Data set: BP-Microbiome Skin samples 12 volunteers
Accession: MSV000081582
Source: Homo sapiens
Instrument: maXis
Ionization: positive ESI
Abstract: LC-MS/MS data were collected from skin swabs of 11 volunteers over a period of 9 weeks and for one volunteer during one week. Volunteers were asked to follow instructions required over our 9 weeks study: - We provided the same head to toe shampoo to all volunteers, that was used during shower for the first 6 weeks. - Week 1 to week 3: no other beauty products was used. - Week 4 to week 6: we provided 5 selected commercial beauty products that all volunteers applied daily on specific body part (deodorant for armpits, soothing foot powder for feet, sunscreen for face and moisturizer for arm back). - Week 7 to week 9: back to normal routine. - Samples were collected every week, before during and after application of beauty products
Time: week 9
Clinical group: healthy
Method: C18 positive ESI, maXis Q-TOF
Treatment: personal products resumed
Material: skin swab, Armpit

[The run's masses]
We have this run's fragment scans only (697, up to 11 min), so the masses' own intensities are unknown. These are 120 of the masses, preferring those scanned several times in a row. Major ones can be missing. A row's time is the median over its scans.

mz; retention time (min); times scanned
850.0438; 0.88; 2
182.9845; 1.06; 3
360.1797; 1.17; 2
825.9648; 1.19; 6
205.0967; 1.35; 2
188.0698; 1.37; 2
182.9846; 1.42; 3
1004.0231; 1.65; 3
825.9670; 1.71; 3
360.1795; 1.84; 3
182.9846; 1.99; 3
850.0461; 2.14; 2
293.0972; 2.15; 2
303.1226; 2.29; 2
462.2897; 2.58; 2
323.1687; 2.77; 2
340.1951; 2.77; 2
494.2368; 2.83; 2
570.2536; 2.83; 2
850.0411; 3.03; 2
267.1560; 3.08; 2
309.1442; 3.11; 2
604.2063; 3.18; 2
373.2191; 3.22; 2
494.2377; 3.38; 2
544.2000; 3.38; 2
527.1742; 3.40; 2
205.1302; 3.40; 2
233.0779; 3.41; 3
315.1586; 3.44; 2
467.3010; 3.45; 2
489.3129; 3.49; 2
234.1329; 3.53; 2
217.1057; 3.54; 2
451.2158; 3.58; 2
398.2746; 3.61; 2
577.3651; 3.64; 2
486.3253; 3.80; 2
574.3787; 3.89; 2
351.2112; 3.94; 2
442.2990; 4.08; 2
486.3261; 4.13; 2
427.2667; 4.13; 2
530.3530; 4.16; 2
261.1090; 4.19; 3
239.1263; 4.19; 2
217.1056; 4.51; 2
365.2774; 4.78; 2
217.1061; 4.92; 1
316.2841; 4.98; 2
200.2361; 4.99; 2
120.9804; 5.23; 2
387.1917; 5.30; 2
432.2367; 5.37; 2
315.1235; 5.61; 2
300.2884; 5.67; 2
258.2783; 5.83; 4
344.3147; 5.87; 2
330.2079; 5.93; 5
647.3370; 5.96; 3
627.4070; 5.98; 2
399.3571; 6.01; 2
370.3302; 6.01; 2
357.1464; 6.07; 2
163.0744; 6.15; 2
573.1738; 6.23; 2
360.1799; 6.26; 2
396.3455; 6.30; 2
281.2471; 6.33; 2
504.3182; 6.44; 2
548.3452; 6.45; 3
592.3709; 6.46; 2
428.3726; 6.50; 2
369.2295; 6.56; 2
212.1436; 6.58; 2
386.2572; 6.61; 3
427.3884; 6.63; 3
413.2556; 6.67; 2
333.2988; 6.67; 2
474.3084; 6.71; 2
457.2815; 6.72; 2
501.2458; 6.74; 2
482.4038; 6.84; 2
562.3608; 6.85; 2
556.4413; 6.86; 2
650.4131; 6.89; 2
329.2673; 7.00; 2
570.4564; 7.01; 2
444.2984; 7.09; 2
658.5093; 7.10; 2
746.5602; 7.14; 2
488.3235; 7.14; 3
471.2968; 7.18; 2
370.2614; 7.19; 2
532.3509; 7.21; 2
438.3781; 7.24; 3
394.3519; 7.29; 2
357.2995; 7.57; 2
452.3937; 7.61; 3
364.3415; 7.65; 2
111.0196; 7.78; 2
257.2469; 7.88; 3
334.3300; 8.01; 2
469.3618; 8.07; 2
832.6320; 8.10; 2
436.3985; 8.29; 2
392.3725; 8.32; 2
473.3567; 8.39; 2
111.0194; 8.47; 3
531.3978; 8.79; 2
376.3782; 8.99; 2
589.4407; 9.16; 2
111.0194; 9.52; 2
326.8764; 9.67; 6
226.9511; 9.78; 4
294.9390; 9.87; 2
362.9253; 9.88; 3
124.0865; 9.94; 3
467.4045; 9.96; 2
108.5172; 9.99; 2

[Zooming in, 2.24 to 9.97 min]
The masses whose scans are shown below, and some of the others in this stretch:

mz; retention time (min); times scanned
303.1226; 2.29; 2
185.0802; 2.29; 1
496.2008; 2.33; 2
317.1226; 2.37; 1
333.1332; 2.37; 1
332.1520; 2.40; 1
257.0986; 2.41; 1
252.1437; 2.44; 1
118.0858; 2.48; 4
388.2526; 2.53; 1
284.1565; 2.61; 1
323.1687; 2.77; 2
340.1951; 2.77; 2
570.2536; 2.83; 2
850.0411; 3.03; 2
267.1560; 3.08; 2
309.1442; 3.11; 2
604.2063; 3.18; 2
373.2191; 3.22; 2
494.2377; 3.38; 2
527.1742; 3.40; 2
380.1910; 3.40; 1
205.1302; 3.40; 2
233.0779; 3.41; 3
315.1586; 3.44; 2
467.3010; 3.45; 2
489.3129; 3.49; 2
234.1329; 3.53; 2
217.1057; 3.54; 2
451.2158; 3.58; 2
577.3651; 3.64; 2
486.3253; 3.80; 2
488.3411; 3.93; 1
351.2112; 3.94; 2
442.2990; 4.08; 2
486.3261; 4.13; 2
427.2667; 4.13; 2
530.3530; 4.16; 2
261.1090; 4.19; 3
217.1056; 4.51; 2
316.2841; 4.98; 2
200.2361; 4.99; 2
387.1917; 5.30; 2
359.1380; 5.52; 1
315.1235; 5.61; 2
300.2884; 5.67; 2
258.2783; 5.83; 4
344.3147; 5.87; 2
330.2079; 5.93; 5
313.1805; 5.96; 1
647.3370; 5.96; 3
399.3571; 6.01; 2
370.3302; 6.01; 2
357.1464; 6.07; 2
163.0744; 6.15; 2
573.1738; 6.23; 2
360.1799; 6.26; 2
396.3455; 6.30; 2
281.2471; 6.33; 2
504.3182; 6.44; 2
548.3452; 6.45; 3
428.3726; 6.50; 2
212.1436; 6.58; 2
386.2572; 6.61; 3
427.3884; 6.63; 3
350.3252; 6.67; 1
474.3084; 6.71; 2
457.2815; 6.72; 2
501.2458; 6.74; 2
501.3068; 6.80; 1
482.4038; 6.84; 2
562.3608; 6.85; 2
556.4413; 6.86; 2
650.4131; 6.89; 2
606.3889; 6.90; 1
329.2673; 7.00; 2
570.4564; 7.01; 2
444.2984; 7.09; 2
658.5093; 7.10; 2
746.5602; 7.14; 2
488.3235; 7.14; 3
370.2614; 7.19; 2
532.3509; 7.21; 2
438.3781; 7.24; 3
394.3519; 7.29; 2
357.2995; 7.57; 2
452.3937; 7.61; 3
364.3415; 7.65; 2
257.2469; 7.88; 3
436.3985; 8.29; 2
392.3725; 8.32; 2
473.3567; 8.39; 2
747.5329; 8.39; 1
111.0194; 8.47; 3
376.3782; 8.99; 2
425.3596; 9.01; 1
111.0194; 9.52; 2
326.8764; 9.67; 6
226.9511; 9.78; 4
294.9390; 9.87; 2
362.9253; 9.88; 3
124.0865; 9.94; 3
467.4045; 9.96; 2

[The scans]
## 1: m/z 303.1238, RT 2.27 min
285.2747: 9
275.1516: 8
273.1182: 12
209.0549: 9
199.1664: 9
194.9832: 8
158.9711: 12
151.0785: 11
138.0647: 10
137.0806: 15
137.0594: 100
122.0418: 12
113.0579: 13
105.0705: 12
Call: Tentative composition C17H19O5+. Confidence 0.64.
Peaks:
- 105.0705 C8H9+
- 137.0594 C8H9O2+
- 137.0806 C5H13O4+

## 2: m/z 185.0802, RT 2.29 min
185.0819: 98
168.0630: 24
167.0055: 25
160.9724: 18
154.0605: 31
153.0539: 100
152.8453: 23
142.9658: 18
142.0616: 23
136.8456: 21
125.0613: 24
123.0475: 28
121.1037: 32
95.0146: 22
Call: Likely formula C9H12O4 ([M+H]+, ion C9H13O4+). Some main peaks are unassigned, so the spectrum may be mixed.

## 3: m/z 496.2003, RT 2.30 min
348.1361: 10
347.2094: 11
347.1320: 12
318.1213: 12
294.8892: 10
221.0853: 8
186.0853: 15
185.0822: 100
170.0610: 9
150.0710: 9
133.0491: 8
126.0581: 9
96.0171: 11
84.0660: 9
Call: Likely formula C20H30O13 ([M+NH4]+, ion C20H34NO13+). This scan alone may not settle the call. Confidence 0.88.
Peaks:
- 133.0491 C5H9O4+
- 170.0610 C11H8NO+
- 185.0822 C9H13O4+
- 347.1320 C15H23O9+

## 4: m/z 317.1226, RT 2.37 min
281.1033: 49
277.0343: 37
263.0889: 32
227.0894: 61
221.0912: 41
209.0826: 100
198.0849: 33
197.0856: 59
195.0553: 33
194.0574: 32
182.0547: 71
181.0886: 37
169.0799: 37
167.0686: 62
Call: Tentative composition C14H21O8+. This scan alone may not settle the call. Some main peaks are unassigned, so the spectrum may be mixed.

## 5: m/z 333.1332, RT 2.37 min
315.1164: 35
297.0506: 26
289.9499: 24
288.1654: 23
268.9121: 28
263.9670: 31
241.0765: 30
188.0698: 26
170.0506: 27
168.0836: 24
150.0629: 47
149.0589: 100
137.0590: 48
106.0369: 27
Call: Tentative composition C18H21O6+. This scan alone may not settle the call. Some main peaks are unassigned, so the spectrum may be mixed.

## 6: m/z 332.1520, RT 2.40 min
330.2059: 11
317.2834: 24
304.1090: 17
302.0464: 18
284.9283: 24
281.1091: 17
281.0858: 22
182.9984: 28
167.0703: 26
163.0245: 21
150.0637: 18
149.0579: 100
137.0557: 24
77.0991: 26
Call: Tentative composition C18H22NO5+. This scan alone may not settle the call. Some main peaks are unassigned, so the spectrum may be mixed.

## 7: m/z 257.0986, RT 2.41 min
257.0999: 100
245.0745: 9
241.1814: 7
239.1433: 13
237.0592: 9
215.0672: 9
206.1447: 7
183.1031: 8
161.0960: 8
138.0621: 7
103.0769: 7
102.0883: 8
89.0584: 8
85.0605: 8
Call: Ion formula C10H18NaO6+; adduct and structure open. This ion alone may not settle the call.

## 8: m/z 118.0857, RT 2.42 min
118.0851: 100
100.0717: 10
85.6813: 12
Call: Ion formula C5H12NO2+; adduct and structure open. This scan alone may not settle the call.

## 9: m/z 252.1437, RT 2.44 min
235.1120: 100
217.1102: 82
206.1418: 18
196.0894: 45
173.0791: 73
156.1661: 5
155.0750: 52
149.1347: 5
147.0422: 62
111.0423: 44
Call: Tentative composition C10H22NO6+. This ion alone may not settle the call. Some main peaks are unassigned, so the spectrum may be mixed.

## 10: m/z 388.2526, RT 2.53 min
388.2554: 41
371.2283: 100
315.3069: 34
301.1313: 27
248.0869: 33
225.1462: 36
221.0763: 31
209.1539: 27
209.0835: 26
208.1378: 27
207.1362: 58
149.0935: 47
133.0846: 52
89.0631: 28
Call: Tentative composition C16H38NO9+. This scan alone may not settle the call.

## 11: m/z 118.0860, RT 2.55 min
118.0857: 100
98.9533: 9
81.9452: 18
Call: Tentative composition C5H12NO2+.

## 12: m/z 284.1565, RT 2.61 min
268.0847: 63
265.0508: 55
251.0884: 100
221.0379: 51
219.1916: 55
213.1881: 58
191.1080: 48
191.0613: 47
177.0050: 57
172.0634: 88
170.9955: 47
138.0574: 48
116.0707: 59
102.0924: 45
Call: Small ions: 116.0707 C5H10NO2+, 102.0924 C5H12NO+.

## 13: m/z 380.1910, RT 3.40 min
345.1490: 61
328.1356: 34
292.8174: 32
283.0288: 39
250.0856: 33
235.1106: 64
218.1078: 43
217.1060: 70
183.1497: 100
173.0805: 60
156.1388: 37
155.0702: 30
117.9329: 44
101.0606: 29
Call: Small ions: 101.0606 C5H9O2+.

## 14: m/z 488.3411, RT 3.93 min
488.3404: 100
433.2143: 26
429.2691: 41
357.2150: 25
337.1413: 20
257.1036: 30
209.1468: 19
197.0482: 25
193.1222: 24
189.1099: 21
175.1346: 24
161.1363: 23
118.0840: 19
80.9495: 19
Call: Precursor loses C3H9N to 429.2691.

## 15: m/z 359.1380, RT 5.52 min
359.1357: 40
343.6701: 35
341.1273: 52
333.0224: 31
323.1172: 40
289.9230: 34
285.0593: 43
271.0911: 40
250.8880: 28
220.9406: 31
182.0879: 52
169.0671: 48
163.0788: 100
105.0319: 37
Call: Precursor loses H2O to 341.1273, 2 H2O to 323.1172.

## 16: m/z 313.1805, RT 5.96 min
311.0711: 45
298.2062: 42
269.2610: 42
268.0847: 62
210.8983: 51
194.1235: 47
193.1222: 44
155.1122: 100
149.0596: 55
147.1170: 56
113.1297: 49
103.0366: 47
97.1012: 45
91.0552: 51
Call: Small ions: 147.1170 C11H15+, 97.1012 C7H13+, 91.0552 C7H7+.

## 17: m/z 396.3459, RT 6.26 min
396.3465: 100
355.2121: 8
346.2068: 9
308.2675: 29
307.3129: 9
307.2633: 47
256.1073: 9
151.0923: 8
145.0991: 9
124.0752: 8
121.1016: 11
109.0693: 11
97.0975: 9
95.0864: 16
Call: Small ions: 121.1016 C9H13+, 95.0864 C7H11+.

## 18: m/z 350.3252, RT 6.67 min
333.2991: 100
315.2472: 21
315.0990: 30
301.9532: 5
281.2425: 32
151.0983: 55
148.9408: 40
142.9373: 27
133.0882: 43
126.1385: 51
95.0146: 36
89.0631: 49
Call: Likely 2-[2-(2-tridecoxyethoxy)ethoxy]ethanol, CCCCCCCCCCCCCOCCOCCOCCO or a close isomer (C19H40O4, [M+NH4]+). Some main peaks are unassigned, so the spectrum may be mixed.

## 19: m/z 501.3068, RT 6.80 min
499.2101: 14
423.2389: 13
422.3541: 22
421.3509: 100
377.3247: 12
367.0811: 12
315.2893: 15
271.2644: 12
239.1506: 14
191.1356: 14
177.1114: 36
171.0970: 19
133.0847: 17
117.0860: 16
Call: Precursor loses SO3 to 421.3509.

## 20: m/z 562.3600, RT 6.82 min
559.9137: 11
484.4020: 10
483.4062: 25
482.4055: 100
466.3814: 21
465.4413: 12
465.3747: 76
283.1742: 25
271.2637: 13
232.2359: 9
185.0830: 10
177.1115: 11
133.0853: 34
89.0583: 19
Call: Precursor loses SO3 to 482.4055. Small ions: 89.0583 C4H9O2+.

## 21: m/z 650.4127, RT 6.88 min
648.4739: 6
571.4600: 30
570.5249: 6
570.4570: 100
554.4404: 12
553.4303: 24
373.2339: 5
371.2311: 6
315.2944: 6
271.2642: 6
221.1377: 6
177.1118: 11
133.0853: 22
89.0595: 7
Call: Precursor loses SO3 to 570.4570. Small ions: 89.0595 C4H9O2+.

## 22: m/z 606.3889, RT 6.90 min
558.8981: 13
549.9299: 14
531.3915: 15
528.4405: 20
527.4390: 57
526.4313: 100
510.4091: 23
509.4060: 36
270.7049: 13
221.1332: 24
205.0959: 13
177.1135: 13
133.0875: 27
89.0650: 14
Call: Precursor loses SO3 to 526.4313.

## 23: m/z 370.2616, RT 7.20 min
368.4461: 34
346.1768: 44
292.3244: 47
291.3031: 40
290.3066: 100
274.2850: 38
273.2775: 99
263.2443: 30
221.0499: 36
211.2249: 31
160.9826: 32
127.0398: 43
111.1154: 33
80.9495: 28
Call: Precursor loses SO3 to 290.3066. Small ions: 111.1154 C8H15+.

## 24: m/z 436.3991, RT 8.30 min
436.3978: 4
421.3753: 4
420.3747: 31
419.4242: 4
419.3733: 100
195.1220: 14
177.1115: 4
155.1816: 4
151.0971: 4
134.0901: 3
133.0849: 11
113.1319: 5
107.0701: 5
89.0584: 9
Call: Tentatively 2-[2-[2-(2-hexadecoxyethoxy)ethoxy]ethoxy]ethanol, CCCCCCCCCCCCCCCCOCCOCCOCCOCCO or a related isomer (C24H50O5, [M+NH4]+). Confidence 0.52.
Peaks:
- 107.0701 C4H11O3+
- 113.1319 C8H17+
- 151.0971 C6H15O4+
- 195.1220 C8H19O5+
- 419.3733 C24H51O5+ (NH3 lost)
- 436.3978 C24H54NO5+ (precursor)

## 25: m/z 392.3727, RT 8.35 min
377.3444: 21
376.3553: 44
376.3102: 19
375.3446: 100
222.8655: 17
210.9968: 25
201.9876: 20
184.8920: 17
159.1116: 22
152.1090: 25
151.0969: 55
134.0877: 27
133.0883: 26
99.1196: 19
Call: Tentative composition C22H50NO4+. This scan alone may not settle the call. Some main peaks are unassigned, so the spectrum may be mixed.

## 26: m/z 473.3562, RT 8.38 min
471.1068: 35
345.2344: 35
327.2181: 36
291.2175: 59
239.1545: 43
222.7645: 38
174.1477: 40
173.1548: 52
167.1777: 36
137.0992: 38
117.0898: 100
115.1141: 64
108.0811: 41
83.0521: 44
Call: Small ions: 173.1548 C10H21O2+, 167.1777 C12H23+, 108.0811 C7H10N+.

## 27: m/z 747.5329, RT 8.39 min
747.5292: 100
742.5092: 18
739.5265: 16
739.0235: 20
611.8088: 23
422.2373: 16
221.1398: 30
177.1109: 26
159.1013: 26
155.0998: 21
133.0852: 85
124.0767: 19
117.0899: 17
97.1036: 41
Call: Small ions: 124.0767 C7H10NO+.

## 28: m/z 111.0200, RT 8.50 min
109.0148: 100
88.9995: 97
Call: Tentative composition C2H8O3P+. This scan alone may not settle the call. Some main peaks are unassigned, so the spectrum may be mixed.

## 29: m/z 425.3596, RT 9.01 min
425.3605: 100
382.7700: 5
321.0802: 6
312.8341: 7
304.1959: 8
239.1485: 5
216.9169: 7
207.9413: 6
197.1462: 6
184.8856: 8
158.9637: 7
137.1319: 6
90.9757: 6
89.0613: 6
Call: Tentative composition C24H50NaO4+. This ion alone may not settle the call.

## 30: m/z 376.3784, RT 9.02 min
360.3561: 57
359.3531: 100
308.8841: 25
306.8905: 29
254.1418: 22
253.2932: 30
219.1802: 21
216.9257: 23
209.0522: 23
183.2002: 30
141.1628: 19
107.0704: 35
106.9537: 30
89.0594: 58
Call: Ion formula C22H50NO3+; adduct and structure open. This scan alone may not settle the call. Some main peaks are unassigned, so the spectrum may be mixed.

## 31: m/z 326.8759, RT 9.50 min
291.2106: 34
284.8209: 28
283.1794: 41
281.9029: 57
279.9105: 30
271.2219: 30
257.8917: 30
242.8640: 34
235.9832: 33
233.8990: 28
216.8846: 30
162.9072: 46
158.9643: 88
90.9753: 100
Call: Reads as inorganic or metal-containing ion. This scan alone may not settle the call. Confidence 0.76.

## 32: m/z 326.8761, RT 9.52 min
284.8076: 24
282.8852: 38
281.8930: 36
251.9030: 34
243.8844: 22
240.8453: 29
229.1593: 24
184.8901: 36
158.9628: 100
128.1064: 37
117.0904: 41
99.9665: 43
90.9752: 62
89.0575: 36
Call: Reads as inorganic or metal-containing ion. This scan alone may not settle the call. Confidence 0.76.

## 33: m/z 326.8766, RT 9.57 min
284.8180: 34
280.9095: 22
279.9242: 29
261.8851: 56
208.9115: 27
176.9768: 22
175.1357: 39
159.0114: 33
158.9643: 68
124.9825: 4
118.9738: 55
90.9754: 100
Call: Reads as inorganic or metal-containing ion. This scan alone may not settle the call. Confidence 0.78.

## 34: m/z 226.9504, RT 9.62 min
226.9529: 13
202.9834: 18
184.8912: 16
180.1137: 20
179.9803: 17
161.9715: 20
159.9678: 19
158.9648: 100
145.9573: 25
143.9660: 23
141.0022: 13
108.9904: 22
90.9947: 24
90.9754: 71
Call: Reads as salt cluster ion. This scan alone may not settle the call. Confidence 0.95.

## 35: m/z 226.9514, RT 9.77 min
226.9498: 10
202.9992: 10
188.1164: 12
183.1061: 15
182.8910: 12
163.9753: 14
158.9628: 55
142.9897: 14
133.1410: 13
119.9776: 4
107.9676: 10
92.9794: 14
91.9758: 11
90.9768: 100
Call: Reads as salt cluster ion. Confidence 0.80.

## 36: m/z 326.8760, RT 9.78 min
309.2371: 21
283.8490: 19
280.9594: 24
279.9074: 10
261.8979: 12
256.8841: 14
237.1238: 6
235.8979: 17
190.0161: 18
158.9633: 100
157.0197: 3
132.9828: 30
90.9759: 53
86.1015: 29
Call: Reads as inorganic or metal-containing ion. This scan alone may not settle the call. Confidence 0.77.

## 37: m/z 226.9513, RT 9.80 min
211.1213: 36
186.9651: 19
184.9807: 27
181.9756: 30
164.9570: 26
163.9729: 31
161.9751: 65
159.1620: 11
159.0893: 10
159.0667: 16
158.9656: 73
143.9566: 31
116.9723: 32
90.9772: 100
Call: Reads as salt cluster ion. This scan alone may not settle the call. Confidence 0.95.

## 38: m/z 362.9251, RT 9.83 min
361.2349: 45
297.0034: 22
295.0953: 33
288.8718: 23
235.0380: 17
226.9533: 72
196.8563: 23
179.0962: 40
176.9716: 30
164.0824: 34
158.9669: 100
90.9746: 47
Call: Reads as salt cluster ion. This scan alone may not settle the call. Confidence 0.78.

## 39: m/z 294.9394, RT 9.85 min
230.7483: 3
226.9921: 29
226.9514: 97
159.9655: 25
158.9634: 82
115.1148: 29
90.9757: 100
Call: Reads as salt cluster ion. Confidence 0.97.

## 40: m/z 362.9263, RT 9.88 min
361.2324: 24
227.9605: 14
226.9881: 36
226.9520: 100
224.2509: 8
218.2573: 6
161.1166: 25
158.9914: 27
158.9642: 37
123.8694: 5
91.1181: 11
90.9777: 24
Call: Reads as salt cluster ion. This scan alone may not settle the call. Confidence 0.78.

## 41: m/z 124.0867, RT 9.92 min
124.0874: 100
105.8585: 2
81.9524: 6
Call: Tentative composition C6H10N3+. This scan alone may not settle the call.

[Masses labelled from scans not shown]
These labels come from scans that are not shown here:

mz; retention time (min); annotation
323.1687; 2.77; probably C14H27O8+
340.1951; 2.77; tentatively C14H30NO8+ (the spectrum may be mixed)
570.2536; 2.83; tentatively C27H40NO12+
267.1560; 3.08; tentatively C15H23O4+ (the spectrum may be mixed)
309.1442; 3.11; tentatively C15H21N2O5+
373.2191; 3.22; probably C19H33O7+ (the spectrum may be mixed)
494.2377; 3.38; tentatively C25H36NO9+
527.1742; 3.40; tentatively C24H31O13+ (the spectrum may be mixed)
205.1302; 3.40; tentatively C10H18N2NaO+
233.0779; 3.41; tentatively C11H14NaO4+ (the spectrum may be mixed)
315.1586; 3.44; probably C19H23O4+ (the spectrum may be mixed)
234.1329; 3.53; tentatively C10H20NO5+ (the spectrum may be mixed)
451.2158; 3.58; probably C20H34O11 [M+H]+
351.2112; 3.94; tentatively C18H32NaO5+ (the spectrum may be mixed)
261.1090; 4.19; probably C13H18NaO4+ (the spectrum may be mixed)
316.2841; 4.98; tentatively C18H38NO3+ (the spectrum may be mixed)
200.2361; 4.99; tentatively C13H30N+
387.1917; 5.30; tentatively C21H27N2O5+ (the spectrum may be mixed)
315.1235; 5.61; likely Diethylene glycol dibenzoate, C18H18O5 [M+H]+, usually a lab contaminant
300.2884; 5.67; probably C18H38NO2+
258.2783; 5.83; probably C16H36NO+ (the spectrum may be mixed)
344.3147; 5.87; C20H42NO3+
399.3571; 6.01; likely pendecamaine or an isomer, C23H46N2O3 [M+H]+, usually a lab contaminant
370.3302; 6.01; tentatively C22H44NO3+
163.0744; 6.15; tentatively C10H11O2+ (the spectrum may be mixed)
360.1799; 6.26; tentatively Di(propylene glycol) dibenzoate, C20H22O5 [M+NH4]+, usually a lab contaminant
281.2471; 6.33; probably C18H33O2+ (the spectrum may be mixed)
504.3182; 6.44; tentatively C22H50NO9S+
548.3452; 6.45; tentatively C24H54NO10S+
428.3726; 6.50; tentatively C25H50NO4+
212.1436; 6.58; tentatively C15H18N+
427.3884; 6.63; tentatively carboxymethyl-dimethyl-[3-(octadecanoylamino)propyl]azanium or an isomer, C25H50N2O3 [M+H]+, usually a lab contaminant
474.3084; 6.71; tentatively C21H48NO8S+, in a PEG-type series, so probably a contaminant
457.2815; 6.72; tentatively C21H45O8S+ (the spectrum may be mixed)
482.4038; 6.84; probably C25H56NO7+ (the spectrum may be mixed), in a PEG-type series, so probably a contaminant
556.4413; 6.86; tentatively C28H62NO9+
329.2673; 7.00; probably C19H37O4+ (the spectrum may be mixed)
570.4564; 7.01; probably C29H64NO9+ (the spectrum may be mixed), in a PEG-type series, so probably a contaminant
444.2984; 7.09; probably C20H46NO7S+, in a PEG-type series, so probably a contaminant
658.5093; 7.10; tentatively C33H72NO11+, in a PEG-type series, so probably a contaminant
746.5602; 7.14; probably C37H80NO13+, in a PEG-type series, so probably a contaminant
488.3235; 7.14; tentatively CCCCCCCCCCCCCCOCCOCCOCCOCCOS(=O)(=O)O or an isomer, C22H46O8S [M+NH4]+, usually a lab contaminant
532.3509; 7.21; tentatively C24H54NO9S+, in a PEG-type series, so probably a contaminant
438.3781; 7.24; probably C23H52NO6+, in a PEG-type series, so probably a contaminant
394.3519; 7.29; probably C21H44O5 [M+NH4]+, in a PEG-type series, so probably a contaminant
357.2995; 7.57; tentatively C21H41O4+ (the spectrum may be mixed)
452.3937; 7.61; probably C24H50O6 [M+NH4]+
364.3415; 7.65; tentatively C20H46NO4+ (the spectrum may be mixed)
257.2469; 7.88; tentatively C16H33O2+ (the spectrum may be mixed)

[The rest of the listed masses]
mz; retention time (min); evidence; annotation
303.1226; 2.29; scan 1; tentatively C17H19O5+
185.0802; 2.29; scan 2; probably C9H12O4 [M+H]+ (the spectrum may be mixed)
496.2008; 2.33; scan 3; probably C20H30O13 [M+NH4]+
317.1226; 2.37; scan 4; tentatively C14H21O8+ (the spectrum may be mixed)
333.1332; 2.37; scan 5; tentatively C18H21O6+ (the spectrum may be mixed)
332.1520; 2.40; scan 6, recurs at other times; tentatively C18H22NO5+ (the spectrum may be mixed) (perhaps background, or a peak's tail)
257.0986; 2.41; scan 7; probably C10H18NaO6+
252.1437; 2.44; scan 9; tentatively C10H22NO6+ (the spectrum may be mixed)
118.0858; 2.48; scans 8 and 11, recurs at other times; probably C5H12NO2+ (perhaps background, or a peak's tail)
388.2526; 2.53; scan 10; tentatively C16H38NO9+
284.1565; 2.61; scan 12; unlabelled
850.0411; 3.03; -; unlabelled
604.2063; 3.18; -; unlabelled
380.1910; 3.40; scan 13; unlabelled
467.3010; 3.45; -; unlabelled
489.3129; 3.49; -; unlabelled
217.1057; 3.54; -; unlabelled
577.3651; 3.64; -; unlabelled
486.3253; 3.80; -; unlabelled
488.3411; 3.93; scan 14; unlabelled
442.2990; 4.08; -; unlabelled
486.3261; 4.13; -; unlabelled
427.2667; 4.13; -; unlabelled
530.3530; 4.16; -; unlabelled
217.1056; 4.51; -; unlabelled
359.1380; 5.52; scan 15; unlabelled
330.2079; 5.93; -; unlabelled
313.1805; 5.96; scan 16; unlabelled
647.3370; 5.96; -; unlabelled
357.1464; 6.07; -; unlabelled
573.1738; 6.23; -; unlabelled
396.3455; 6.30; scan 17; unlabelled
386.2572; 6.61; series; likely an ethoxylated polymer, in a series 44.026 Da apart in neutral mass
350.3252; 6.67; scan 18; likely 2-[2-(2-tridecoxyethoxy)ethoxy]ethanol or an isomer, C19H40O4 [M+NH4]+ (the spectrum may be mixed), usually a lab contaminant
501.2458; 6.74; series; likely an ethoxylated polymer, in a series 44.026 Da apart in neutral mass
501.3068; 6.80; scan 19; unlabelled
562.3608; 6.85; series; likely an ethoxylated polymer, in a series 44.026 Da apart in neutral mass
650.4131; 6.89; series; likely an ethoxylated polymer, in a series 44.026 Da apart in neutral mass
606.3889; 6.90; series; likely an ethoxylated polymer, in a series 44.026 Da apart in neutral mass
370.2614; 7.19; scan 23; unlabelled
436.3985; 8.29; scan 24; tentatively 2-[2-[2-(2-hexadecoxyethoxy)ethoxy]ethoxy]ethanol or an isomer, C24H50O5 [M+NH4]+, usually a lab contaminant
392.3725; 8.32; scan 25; tentatively C22H50NO4+ (the spectrum may be mixed)
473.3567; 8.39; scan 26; unlabelled
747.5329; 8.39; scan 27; unlabelled
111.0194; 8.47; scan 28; tentatively C2H8O3P+ (the spectrum may be mixed)
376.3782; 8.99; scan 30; probably C22H50NO3+ (the spectrum may be mixed)
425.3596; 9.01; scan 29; tentatively C24H50NaO4+
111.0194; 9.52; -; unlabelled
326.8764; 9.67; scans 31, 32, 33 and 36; probably an inorganic or metal-containing ion
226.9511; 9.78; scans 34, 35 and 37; probably a salt cluster ion
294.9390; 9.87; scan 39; probably a salt cluster ion
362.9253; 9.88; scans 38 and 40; probably a salt cluster ion
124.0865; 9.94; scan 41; tentatively C6H10N3+
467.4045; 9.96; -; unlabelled